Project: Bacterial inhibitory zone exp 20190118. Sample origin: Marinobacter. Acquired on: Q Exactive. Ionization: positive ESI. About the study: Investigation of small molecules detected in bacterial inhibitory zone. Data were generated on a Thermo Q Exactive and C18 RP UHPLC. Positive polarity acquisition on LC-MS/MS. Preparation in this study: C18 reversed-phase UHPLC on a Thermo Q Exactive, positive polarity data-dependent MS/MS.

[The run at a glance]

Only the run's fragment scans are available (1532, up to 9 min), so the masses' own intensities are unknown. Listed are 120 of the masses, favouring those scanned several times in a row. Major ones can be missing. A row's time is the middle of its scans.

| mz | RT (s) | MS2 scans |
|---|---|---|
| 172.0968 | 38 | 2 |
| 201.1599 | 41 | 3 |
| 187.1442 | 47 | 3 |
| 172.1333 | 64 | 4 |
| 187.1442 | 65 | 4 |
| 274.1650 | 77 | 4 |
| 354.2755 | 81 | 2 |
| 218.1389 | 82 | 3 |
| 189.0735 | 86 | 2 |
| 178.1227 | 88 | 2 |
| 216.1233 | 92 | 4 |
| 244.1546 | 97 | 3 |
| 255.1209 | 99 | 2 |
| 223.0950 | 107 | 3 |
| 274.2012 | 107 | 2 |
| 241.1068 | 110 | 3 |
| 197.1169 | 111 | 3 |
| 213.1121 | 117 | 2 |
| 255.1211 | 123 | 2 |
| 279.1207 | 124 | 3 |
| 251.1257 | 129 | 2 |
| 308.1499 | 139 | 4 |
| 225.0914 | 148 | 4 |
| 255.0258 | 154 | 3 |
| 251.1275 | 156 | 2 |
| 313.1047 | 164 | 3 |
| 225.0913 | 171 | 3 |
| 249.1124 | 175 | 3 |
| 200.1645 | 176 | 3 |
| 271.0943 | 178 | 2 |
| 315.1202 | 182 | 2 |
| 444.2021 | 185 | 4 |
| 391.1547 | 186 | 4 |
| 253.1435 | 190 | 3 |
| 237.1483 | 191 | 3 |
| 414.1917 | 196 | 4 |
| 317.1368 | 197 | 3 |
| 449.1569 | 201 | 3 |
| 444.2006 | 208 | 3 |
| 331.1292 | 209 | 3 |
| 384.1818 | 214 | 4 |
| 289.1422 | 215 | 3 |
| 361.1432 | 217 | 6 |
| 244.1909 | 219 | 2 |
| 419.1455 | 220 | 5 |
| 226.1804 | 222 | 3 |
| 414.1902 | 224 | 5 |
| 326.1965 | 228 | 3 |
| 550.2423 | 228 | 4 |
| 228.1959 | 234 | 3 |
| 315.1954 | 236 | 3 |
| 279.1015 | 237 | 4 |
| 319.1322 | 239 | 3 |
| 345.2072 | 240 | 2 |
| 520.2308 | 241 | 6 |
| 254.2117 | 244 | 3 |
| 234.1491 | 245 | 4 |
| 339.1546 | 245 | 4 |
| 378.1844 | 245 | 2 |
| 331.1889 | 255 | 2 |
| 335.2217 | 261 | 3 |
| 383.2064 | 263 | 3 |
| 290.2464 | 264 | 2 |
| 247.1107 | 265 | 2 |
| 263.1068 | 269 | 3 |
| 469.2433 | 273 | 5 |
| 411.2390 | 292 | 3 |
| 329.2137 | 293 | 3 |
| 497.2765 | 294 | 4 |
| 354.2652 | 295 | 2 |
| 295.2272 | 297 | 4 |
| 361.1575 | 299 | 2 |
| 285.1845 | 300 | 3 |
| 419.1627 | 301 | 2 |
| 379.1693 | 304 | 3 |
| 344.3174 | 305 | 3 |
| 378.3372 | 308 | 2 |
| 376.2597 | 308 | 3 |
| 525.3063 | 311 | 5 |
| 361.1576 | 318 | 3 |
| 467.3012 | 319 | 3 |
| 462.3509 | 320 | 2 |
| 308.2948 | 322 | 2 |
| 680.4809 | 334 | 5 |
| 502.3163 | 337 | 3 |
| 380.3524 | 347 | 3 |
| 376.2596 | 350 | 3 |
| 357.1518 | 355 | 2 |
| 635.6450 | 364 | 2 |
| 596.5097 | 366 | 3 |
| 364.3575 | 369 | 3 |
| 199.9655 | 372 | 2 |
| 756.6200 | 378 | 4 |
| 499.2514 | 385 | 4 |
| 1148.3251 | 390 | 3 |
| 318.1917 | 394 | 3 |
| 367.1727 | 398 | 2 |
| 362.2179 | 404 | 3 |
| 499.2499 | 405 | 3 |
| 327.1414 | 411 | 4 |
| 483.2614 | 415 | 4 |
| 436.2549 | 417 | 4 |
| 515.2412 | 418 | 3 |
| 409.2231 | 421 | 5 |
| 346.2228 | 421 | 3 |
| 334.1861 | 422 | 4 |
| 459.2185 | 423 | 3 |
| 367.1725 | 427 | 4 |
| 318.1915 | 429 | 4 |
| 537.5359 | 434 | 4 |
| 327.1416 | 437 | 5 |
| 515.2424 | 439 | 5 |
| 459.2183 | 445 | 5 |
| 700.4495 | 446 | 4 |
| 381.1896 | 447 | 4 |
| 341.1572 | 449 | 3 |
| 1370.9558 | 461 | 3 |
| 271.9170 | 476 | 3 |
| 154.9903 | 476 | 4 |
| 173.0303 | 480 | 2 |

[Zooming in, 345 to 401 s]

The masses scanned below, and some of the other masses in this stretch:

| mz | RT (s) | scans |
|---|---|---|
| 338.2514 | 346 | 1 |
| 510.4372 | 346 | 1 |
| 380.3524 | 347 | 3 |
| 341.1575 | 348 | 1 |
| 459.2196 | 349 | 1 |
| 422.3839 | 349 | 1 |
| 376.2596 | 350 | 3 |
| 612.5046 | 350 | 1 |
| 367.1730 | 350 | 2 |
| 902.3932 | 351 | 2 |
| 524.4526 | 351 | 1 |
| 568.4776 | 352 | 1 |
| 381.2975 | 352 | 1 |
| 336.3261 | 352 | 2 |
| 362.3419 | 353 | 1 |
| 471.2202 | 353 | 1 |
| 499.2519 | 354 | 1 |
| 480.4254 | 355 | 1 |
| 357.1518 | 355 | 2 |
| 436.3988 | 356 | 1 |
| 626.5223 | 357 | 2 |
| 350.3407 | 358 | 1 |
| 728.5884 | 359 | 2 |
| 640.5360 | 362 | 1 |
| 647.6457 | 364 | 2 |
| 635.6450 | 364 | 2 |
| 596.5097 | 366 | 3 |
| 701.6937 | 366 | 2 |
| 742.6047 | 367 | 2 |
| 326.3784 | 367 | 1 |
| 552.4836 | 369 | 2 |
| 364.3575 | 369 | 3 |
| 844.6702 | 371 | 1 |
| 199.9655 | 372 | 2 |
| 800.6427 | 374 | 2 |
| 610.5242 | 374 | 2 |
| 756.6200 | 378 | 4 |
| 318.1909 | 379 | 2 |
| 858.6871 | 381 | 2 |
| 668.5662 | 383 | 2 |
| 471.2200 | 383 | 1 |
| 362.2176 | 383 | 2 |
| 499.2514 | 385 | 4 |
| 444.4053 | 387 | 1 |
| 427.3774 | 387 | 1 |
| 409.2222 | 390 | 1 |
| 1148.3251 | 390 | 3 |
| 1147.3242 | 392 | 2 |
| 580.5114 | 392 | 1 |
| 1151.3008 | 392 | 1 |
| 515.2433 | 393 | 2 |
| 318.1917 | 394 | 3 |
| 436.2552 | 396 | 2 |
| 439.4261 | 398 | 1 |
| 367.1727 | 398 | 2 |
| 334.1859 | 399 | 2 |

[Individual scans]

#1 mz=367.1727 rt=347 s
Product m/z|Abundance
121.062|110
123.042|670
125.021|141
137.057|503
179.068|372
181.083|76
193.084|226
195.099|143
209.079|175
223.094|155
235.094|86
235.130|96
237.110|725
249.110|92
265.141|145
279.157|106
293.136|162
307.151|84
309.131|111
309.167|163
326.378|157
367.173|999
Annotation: Ion C17H28NaO7+, likely [M+Na]+ of C17H28O7; structure open. Estimated probability 0.84.
Peaks: 121.062 C6H10NaO+; 123.042 C5H8NaO2+; 125.021 C4H6NaO3+; 137.057 C6H10NaO2+; 179.068 C8H12NaO3+; 181.083 C8H14NaO3+; 193.084 C9H14NaO3+; 195.099 C9H16NaO3+; 209.079 C9H14NaO4+; 223.094 C10H16NaO4+; 235.094 C11H16NaO4+; 235.130 C12H20NaO3+; 237.110 C11H18NaO4+; 249.110 C12H18NaO4+; 279.157 C14H24NaO4+ (C3H4O3 lost); 293.136 C14H22NaO5+ (C3H6O2 lost); 307.151 C15H24NaO5+ (C2H4O2 lost); 367.173 precursor

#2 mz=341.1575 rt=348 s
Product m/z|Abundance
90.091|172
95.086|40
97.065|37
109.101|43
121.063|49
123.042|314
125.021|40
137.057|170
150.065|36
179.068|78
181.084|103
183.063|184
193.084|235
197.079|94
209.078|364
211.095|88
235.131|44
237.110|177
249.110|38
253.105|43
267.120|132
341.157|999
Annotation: Ion C15H26NaO7+, likely [M+Na]+ of C15H26O7; structure open. Estimated probability 0.74.
Peaks: 95.086 C7H11+; 97.065 C6H9O+; 109.101 C8H13+; 121.063 C6H10NaO+; 123.042 C5H8NaO2+; 125.021 C4H6NaO3+; 137.057 C6H10NaO2+; 179.068 C8H12NaO3+; 181.084 C8H14NaO3+; 183.063 C7H12NaO4+; 193.084 C9H14NaO3+; 197.079 C8H14NaO4+; 209.078 C9H14NaO4+; 211.095 C9H16NaO4+; 237.110 C11H18NaO4+; 267.120 C12H20NaO5+ (C3H6O2 lost); 341.157 precursor

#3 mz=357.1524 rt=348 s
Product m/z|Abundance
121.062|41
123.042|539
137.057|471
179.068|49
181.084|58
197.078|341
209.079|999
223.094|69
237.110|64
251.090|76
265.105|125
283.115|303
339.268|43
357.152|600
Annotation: Ion C15H26NaO8+, likely [M+Na]+ of C15H26O8; structure open. Estimated probability 0.84.
Peaks: 121.062 C6H10NaO+; 123.042 C5H8NaO2+; 137.057 C6H10NaO2+; 179.068 C8H12NaO3+; 181.084 C8H14NaO3+; 197.078 C8H14NaO4+; 209.079 C9H14NaO4+; 223.094 C10H16NaO4+; 237.110 C11H18NaO4+; 357.152 precursor

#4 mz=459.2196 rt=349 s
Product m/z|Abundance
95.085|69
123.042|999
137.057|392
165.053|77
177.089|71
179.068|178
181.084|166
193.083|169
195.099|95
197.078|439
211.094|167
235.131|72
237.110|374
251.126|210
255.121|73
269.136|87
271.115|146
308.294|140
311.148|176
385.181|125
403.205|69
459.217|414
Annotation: Likely magnesium adduct ion: MgC16H38N3O8Cl+. Estimated probability 0.57.

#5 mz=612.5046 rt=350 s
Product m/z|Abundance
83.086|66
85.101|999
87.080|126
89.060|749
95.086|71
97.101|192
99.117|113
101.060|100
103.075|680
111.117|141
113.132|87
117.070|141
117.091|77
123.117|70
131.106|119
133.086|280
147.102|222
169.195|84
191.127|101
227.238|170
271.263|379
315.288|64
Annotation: Best ion formula, uncertain: C32H70NO9+. Estimated probability 0.75.
Peaks: 83.086 C6H11+; 85.101 C6H13+; 87.080 C5H11O+; 95.086 C7H11+; 97.101 C7H13+; 99.117 C7H15+; 101.060 C5H9O2+; 103.075 C5H11O2+; 111.117 C8H15+; 113.132 C8H17+; 117.070 C9H9+; 117.091 C6H13O2+; 123.117 C9H15+; 131.106 C7H15O2+; 147.102 C7H15O3+; 169.195 C12H25+; 191.127 C9H19O4+; 227.238 C15H31O+; 271.263 C17H35O2+; 315.288 C19H39O3+
Ranked candidates for C32H66O9 [M+NH4]+: CCCCCCCCCCCCOCC(C)OCC(C)OCC(C)OCC(C)OCCOCCOCCOCCO (0.10); other (0.90)

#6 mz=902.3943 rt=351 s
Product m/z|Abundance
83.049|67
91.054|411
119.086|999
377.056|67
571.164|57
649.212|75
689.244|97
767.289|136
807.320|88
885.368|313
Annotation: [M+NH4]+ of C53H58O8P2, probably CC(C)(c1ccccc1)c1ccc(OP2(=O)OCC3(CO2)COP(=O)(Oc2ccc(C(C)(C)c4ccccc4)cc2C(C)(C)c2ccccc2)OC3)c(C(C)(C)c2ccccc2)c1. Estimated probability 0.72.
Peaks: 83.049 C5H7O+; 91.054 C7H7+; 119.086 C9H11+; 689.244 C38H43O8P2+; 767.289 C44H49O8P2+; 807.320 C47H53O8P2+ (C6H9N lost); 885.368 C53H59O8P2+ (NH3 lost)

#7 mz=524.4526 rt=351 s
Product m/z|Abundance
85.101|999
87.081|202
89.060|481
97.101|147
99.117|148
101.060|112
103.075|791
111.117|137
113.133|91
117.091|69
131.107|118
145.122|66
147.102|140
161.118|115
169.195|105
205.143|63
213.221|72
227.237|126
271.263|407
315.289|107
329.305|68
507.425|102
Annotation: Tentatively CCCCCCCCCCCCOCC(C)OCC(C)OCC(C)OCC(C)OCCOCCO or a related isomer (C28H58O7, [M+NH4]+). Estimated probability 0.51. Class: Organooxygen compounds.
Peaks: 85.101 C6H13+; 87.081 C5H11O+; 97.101 C7H13+; 99.117 C7H15+; 101.060 C5H9O2+; 103.075 C5H11O2+; 111.117 C8H15+; 113.133 C8H17+; 117.091 C6H13O2+; 131.107 C7H15O2+; 145.122 C8H17O2+; 147.102 C7H15O3+; 161.118 C8H17O3+; 169.195 C12H25+; 205.143 C10H21O4+; 213.221 C14H29O+; 227.237 C15H31O+; 271.263 C17H35O2+; 507.425 C28H59O7+ (NH3 lost)
Ranked candidates for C28H58O7 [M+NH4]+: CCCCCCCCCCCCOCC(C)OCC(C)OCC(C)OCC(C)OCCOCCO (0.27); other (0.73)

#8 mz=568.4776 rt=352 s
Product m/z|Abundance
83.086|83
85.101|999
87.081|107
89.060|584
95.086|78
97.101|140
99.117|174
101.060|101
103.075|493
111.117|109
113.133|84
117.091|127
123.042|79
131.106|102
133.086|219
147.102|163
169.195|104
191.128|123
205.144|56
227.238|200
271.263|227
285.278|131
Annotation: Tentatively CCCCCCCCCCCCCCOCC(C)OCC(C)OCCOCCOCCOCCOCCO or a related isomer (C30H62O8, [M+NH4]+). Estimated probability 0.50. Class: Organooxygen compounds.
Peaks: 83.086 C6H11+; 85.101 C6H13+; 87.081 C5H11O+; 95.086 C7H11+; 97.101 C7H13+; 99.117 C7H15+; 101.060 C5H9O2+; 103.075 C5H11O2+; 111.117 C8H15+; 113.133 C8H17+; 117.091 C6H13O2+; 131.106 C7H15O2+; 147.102 C7H15O3+; 169.195 C12H25+; 191.128 C9H19O4+; 205.144 C10H21O4+; 227.238 C15H31O+; 271.263 C17H35O2+; 285.278 C18H37O2+

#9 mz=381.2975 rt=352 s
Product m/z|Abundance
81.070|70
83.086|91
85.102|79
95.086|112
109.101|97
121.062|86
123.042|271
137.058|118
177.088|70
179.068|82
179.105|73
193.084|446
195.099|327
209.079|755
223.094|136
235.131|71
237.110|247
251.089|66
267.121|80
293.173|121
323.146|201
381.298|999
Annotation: Low-mass fragments fit 109.101 C8H13+, 95.086 C7H11+, 85.102 C6H13+, 83.086 C6H11+, 81.070 C6H9+.

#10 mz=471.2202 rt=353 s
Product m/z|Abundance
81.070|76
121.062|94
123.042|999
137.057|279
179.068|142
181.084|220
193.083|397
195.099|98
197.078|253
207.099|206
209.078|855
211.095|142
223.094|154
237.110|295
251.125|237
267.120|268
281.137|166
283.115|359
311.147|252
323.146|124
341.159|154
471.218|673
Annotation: Best ion formula, uncertain: C21H36NaO10+. Another ion of the same compound would help confirm this. Estimated probability 0.64.
Peaks: 81.070 C6H9+; 121.062 C6H10NaO+; 123.042 C5H8NaO2+; 137.057 C6H10NaO2+; 179.068 C8H12NaO3+; 181.084 C8H14NaO3+; 193.083 C9H14NaO3+; 195.099 C9H16NaO3+; 197.078 C8H14NaO4+; 207.099 C10H16NaO3+; 209.078 C9H14NaO4+; 223.094 C10H16NaO4+; 237.110 C11H18NaO4+; 251.125 C12H20NaO4+; 283.115 C12H20NaO6+; 323.146 C15H24NaO6+; 471.218 precursor

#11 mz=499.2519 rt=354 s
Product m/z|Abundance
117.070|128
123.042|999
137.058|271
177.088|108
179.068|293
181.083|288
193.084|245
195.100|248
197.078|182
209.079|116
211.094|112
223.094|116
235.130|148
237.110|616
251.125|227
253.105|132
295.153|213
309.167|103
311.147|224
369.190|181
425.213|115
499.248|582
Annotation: Best ion formula, uncertain: C23H40NaO10+. This scan alone may not settle the call. Estimated probability 0.73.
Peaks: 117.070 C9H9+; 123.042 C5H8NaO2+; 137.058 C6H10NaO2+; 177.088 C9H14NaO2+; 179.068 C8H12NaO3+; 181.083 C8H14NaO3+; 193.084 C9H14NaO3+; 195.100 C9H16NaO3+; 197.078 C8H14NaO4+; 209.079 C9H14NaO4+; 211.094 C9H16NaO4+; 223.094 C10H16NaO4+; 235.130 C12H20NaO3+; 237.110 C11H18NaO4+; 251.125 C12H20NaO4+; 309.167 C15H26NaO5+; 499.248 precursor

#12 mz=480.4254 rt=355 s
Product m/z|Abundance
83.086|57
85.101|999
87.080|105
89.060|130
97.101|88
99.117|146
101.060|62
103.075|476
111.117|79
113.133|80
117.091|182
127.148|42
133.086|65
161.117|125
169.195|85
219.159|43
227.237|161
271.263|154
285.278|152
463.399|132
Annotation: Ion C26H58NO6+, likely [M+NH4]+ of C26H54O6; structure open. Estimated probability 0.85. Class: Organooxygen compounds.
Peaks: 83.086 C6H11+; 85.101 C6H13+; 87.080 C5H11O+; 97.101 C7H13+; 99.117 C7H15+; 101.060 C5H9O2+; 103.075 C5H11O2+; 111.117 C8H15+; 113.133 C8H17+; 117.091 C6H13O2+; 127.148 C9H19+; 161.117 C8H17O3+; 169.195 C12H25+; 219.159 C11H23O4+; 227.237 C15H31O+; 463.399 C26H55O6+ (NH3 lost)
Ranked candidates for C26H54O6 [M+NH4]+: CCCCCCCCCCCCOCCOCC(C)OCC(C)OCC(C)OCC(C)O (in silico) (0.10); other (0.90)

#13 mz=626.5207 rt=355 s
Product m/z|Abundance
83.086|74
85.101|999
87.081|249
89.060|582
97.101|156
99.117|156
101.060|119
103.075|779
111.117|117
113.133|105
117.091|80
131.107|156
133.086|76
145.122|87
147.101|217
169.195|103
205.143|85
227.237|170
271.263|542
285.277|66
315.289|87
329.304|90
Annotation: Tentatively CCCCCCCCCCCCOCC(C)OCC(C)OCC(C)OCC(C)OCC(C)OCCOCCOCCO or a related isomer (C33H68O9, [M+NH4]+). Estimated probability 0.52. Class: Organooxygen compounds.
Peaks: 83.086 C6H11+; 85.101 C6H13+; 87.081 C5H11O+; 97.101 C7H13+; 99.117 C7H15+; 101.060 C5H9O2+; 103.075 C5H11O2+; 111.117 C8H15+; 113.133 C8H17+; 117.091 C6H13O2+; 131.107 C7H15O2+; 145.122 C8H17O2+; 147.101 C7H15O3+; 169.195 C12H25+; 205.143 C10H21O4+; 227.237 C15H31O+; 271.263 C17H35O2+; 285.277 C18H37O2+; 315.289 C19H39O3+; 329.304 C20H41O3+
Ranked candidates for C33H68O9 [M+NH4]+: CCCCCCCCCCCCOCC(C)OCC(C)OCC(C)OCC(C)OCC(C)OCCOCCOCCO (0.27); other (0.73)

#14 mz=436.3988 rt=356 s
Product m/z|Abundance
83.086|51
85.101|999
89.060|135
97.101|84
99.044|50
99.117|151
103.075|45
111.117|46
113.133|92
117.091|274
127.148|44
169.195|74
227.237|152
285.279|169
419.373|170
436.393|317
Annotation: Tentatively 2-[2-[2-(2-hexadecoxyethoxy)ethoxy]ethoxy]ethanol, CCCCCCCCCCCCCCCCOCCOCCOCCOCCO or a related isomer (C24H50O5, [M+NH4]+). Estimated probability 0.52. Class: Organooxygen compounds.
Peaks: 83.086 C6H11+; 85.101 C6H13+; 97.101 C7H13+; 99.044 C5H7O2+; 99.117 C7H15+; 103.075 C5H11O2+; 111.117 C8H15+; 113.133 C8H17+; 117.091 C6H13O2+; 127.148 C9H19+; 169.195 C12H25+; 227.237 C15H31O+; 419.373 C24H51O5+ (NH3 lost)
Ranked candidates for C24H50O5 [M+NH4]+: 2-[2-[2-(2-hexadecoxyethoxy)ethoxy]ethoxy]ethanol, CCCCCCCCCCCCCCCCOCCOCCOCCOCCO (0.43); CCCCCCCCCCCCOCC(C)OCC(C)OCC(C)OCC(C)O (0.08); CCCCCCCCCCCCCCCOCC(C)OCCOCCOCCO (in silico) (0.03); other (0.46)

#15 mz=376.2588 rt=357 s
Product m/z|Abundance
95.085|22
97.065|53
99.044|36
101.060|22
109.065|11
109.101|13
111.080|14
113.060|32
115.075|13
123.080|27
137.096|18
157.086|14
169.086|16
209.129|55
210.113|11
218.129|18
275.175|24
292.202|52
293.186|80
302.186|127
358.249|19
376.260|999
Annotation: Ion C21H34N3O3+, likely [M+H]+ of C21H33N3O3; structure open. Estimated probability 0.74.
Peaks: 95.085 C7H11+; 97.065 C6H9O+; 99.044 C5H7O2+; 101.060 C5H9O2+; 109.065 C7H9O+; 109.101 C8H13+; 111.080 C7H11O+; 113.060 C6H9O2+; 115.075 C6H11O2+; 123.080 C8H11O+; 137.096 C9H13O+; 157.086 C8H13O3+; 169.086 C9H13O3+; 209.129 C11H17N2O2+; 210.113 C11H16NO3+; 218.129 C12H16N3O+; 275.175 C16H23N2O2+; 292.202 C16H26N3O2+ (C5H8O lost); 293.186 C16H25N2O3+ (C5H9N lost); 302.186 C17H24N3O2+ (C4H10O lost); 358.249 C21H32N3O2+ (H2O lost); 376.260 precursor
Ranked candidates for C21H33N3O3 [M+H]+: CC(C)(C)C(=O)Nc1cc(NC(=O)C(C)(C)C)cc(NC(=O)C(C)(C)C)c1 (0.38); 16-[(aminocarbonyl)hydrazono]stachan-18-oic acid, CC12CCC3C(CCC4C(C)(C(=O)O)CCCC34C)(CC1=NNC(N)=O)C2 (0.13); 1,3,5-tris(hex-1-enyl)-1,3,5-triazinane-2,4,6-trione, CCCCC=Cn1c(=O)n(C=CCCCC)c(=O)n(C=CCCCC)c1=O (0.03); other (0.46)

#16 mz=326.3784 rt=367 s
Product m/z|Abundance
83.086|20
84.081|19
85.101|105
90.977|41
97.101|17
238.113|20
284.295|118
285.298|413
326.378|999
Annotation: Best ion formula, uncertain: C22H48N+.

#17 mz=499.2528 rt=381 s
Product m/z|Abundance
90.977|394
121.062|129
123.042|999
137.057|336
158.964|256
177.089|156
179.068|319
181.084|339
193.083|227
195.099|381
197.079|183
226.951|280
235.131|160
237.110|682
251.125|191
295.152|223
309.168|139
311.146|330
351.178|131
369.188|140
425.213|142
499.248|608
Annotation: Best ion formula, uncertain: C23H40NaO10+. Estimated probability 0.75.
Peaks: 121.062 C6H10NaO+; 123.042 C5H8NaO2+; 137.057 C6H10NaO2+; 177.089 C9H14NaO2+; 179.068 C8H12NaO3+; 181.084 C8H14NaO3+; 193.083 C9H14NaO3+; 195.099 C9H16NaO3+; 197.079 C8H14NaO4+; 251.125 C12H20NaO4+; 351.178 C17H28NaO6+; 499.248 precursor

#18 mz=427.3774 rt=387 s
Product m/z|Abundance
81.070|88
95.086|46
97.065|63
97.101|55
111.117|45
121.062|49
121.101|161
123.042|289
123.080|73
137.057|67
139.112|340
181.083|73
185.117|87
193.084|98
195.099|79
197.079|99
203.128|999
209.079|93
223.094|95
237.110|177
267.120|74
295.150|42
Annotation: Best ion formula, uncertain: C26H51O4+. Estimated probability 0.66. Class: Fatty Acyls.
Peaks: 81.070 C6H9+; 95.086 C7H11+; 97.065 C6H9O+; 97.101 C7H13+; 111.117 C8H15+; 121.101 C9H13+; 123.080 C8H11O+; 139.112 C9H15O+; 185.117 C10H17O3+; 203.128 C10H19O4+
Ranked candidates for C26H50O4 [M+H]+: Dioctyl sebacate, CCCCCCCCOC(=O)CCCCCCCCC(=O)OCCCCCCCC (0.23); 10-hexadecoxy-10-oxodecanoic acid, CCCCCCCCCCCCCCCCOC(=O)CCCCCCCCC(=O)O (0.06); other (0.71)

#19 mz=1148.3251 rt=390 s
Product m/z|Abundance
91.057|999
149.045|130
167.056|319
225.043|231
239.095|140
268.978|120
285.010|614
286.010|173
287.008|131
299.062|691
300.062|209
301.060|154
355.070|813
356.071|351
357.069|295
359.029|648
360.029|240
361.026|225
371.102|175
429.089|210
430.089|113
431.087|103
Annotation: Likely siloxane background ion. Estimated probability 0.95.

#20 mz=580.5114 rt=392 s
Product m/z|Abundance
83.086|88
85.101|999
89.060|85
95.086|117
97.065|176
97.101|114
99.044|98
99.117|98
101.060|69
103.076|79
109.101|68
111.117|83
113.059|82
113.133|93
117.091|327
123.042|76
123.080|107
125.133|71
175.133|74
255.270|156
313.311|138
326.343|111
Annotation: Ion C32H70NO7+, likely [M+NH4]+ of C32H66O7; structure open. Estimated probability 0.86. Class: Organooxygen compounds.
Peaks: 83.086 C6H11+; 85.101 C6H13+; 95.086 C7H11+; 97.065 C6H9O+; 97.101 C7H13+; 99.044 C5H7O2+; 99.117 C7H15+; 101.060 C5H9O2+; 103.076 C5H11O2+; 109.101 C8H13+; 111.117 C8H15+; 113.059 C6H9O2+; 113.133 C8H17+; 117.091 C6H13O2+; 123.080 C8H11O+; 125.133 C9H17+; 175.133 C9H19O3+; 255.270 C17H35O+; 313.311 C20H41O2+
Ranked candidates for C32H66O7 [M+NH4]+: CCCCCCCCCCCCCCOCC(C)OCC(C)OCC(C)OCC(C)OCC(C)OCC(C)O (in silico) (0.19); other (0.81)

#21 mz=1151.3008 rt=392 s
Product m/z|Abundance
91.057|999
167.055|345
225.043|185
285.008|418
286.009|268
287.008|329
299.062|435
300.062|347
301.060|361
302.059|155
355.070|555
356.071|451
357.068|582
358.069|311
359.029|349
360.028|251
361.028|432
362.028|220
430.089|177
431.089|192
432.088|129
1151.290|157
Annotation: No confident match or formula.

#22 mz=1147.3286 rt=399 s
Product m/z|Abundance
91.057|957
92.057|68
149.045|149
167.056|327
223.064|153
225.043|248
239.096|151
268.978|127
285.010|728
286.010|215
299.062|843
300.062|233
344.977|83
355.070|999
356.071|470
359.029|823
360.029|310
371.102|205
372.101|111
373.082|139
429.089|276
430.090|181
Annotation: Likely siloxane background ion. Estimated probability 0.95.

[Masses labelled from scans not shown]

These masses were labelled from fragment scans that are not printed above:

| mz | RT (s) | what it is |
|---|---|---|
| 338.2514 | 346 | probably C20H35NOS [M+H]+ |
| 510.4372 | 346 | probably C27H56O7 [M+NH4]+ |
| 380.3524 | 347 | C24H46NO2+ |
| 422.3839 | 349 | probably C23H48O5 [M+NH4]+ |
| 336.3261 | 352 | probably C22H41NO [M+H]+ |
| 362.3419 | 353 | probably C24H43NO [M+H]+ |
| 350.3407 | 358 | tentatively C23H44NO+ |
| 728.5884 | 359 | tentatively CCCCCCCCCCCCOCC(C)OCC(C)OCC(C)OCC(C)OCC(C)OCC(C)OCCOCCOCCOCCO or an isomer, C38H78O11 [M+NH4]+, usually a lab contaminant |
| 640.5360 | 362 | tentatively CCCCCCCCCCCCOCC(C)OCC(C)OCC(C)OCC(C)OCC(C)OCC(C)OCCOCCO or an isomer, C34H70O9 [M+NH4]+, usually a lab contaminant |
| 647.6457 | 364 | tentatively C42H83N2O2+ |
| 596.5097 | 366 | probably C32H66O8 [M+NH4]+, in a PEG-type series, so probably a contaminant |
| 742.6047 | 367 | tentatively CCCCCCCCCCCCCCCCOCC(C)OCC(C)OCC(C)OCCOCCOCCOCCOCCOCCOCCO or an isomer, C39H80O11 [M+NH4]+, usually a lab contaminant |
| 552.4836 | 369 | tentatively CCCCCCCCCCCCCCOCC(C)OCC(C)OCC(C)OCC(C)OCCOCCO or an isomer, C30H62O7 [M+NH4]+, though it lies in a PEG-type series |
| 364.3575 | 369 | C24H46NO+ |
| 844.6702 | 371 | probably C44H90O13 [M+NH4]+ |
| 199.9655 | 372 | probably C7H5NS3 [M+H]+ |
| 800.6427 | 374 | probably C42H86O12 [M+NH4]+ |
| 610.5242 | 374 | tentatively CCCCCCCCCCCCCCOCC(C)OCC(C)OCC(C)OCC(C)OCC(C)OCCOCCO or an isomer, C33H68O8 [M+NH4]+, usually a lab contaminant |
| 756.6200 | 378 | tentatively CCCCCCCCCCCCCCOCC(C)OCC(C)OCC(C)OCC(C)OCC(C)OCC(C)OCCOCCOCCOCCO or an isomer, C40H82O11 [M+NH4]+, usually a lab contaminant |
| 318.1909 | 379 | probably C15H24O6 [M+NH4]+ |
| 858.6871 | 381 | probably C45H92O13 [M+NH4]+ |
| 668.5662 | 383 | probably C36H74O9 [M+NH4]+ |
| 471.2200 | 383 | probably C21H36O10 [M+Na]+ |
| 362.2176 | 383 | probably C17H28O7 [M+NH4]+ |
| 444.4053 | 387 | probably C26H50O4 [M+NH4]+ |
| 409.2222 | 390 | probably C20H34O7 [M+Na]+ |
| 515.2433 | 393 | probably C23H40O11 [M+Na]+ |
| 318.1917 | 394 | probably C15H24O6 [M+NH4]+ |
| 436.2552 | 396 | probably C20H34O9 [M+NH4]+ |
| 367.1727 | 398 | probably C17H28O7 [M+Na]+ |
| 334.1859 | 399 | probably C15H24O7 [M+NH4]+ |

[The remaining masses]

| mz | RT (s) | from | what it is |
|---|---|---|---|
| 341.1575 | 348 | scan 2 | probably C15H26O7 [M+Na]+ |
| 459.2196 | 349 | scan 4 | probably a magnesium adduct ion |
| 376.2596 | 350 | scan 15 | probably C21H33N3O3 [M+H]+ |
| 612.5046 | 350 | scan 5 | tentatively C32H70NO9+, in a PEG-type series, so probably a contaminant |
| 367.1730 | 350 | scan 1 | probably C17H28O7 [M+Na]+ |
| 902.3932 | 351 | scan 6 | likely CC(C)(c1ccccc1)c1ccc(OP2(=O)OCC3(CO2)COP(=O)(Oc2ccc(C(C)(C)c4ccccc4)cc2C(C)(C)c2ccccc2)OC3)c(C(C)(C)c2ccccc2)c1, C53H58O8P2 [M+NH4]+, usually a lab contaminant |
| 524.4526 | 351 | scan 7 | tentatively CCCCCCCCCCCCOCC(C)OCC(C)OCC(C)OCC(C)OCCOCCO or an isomer, C28H58O7 [M+NH4]+, usually a lab contaminant |
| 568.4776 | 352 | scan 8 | tentatively CCCCCCCCCCCCCCOCC(C)OCC(C)OCCOCCOCCOCCOCCO or an isomer, C30H62O8 [M+NH4]+, usually a lab contaminant |
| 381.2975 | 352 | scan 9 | not assigned |
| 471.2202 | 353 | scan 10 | tentatively C21H36NaO10+ |
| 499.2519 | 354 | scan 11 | tentatively C23H40NaO10+ |
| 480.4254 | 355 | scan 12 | probably C26H54O6 [M+NH4]+, in a PEG-type series, so probably a contaminant |
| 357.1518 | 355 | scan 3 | probably C15H26O8 [M+Na]+ |
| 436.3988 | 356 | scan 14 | tentatively 2-[2-[2-(2-hexadecoxyethoxy)ethoxy]ethoxy]ethanol or an isomer, C24H50O5 [M+NH4]+, usually a lab contaminant |
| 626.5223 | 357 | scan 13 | tentatively CCCCCCCCCCCCOCC(C)OCC(C)OCC(C)OCC(C)OCC(C)OCCOCCOCCO or an isomer, C33H68O9 [M+NH4]+, usually a lab contaminant |
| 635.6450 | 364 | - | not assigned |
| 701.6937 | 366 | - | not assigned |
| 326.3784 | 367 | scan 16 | tentatively C22H48N+ |
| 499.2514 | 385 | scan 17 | tentatively C23H40NaO10+ |
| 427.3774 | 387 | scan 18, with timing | probably [M+H]+ of the molecule that gives 444.4053 (C26H50O4) |
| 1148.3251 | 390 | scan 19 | probably a siloxane background ion |
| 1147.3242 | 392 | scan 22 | probably a siloxane background ion |
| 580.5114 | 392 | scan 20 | probably C32H66O7 [M+NH4]+ |
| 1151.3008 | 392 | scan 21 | not assigned |
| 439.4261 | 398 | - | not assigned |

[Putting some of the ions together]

- At 387 s, 2 masses probably come from one molecule, C26H50O4: 444.4053 [M+NH4]+ and 427.3774 [M+H]+.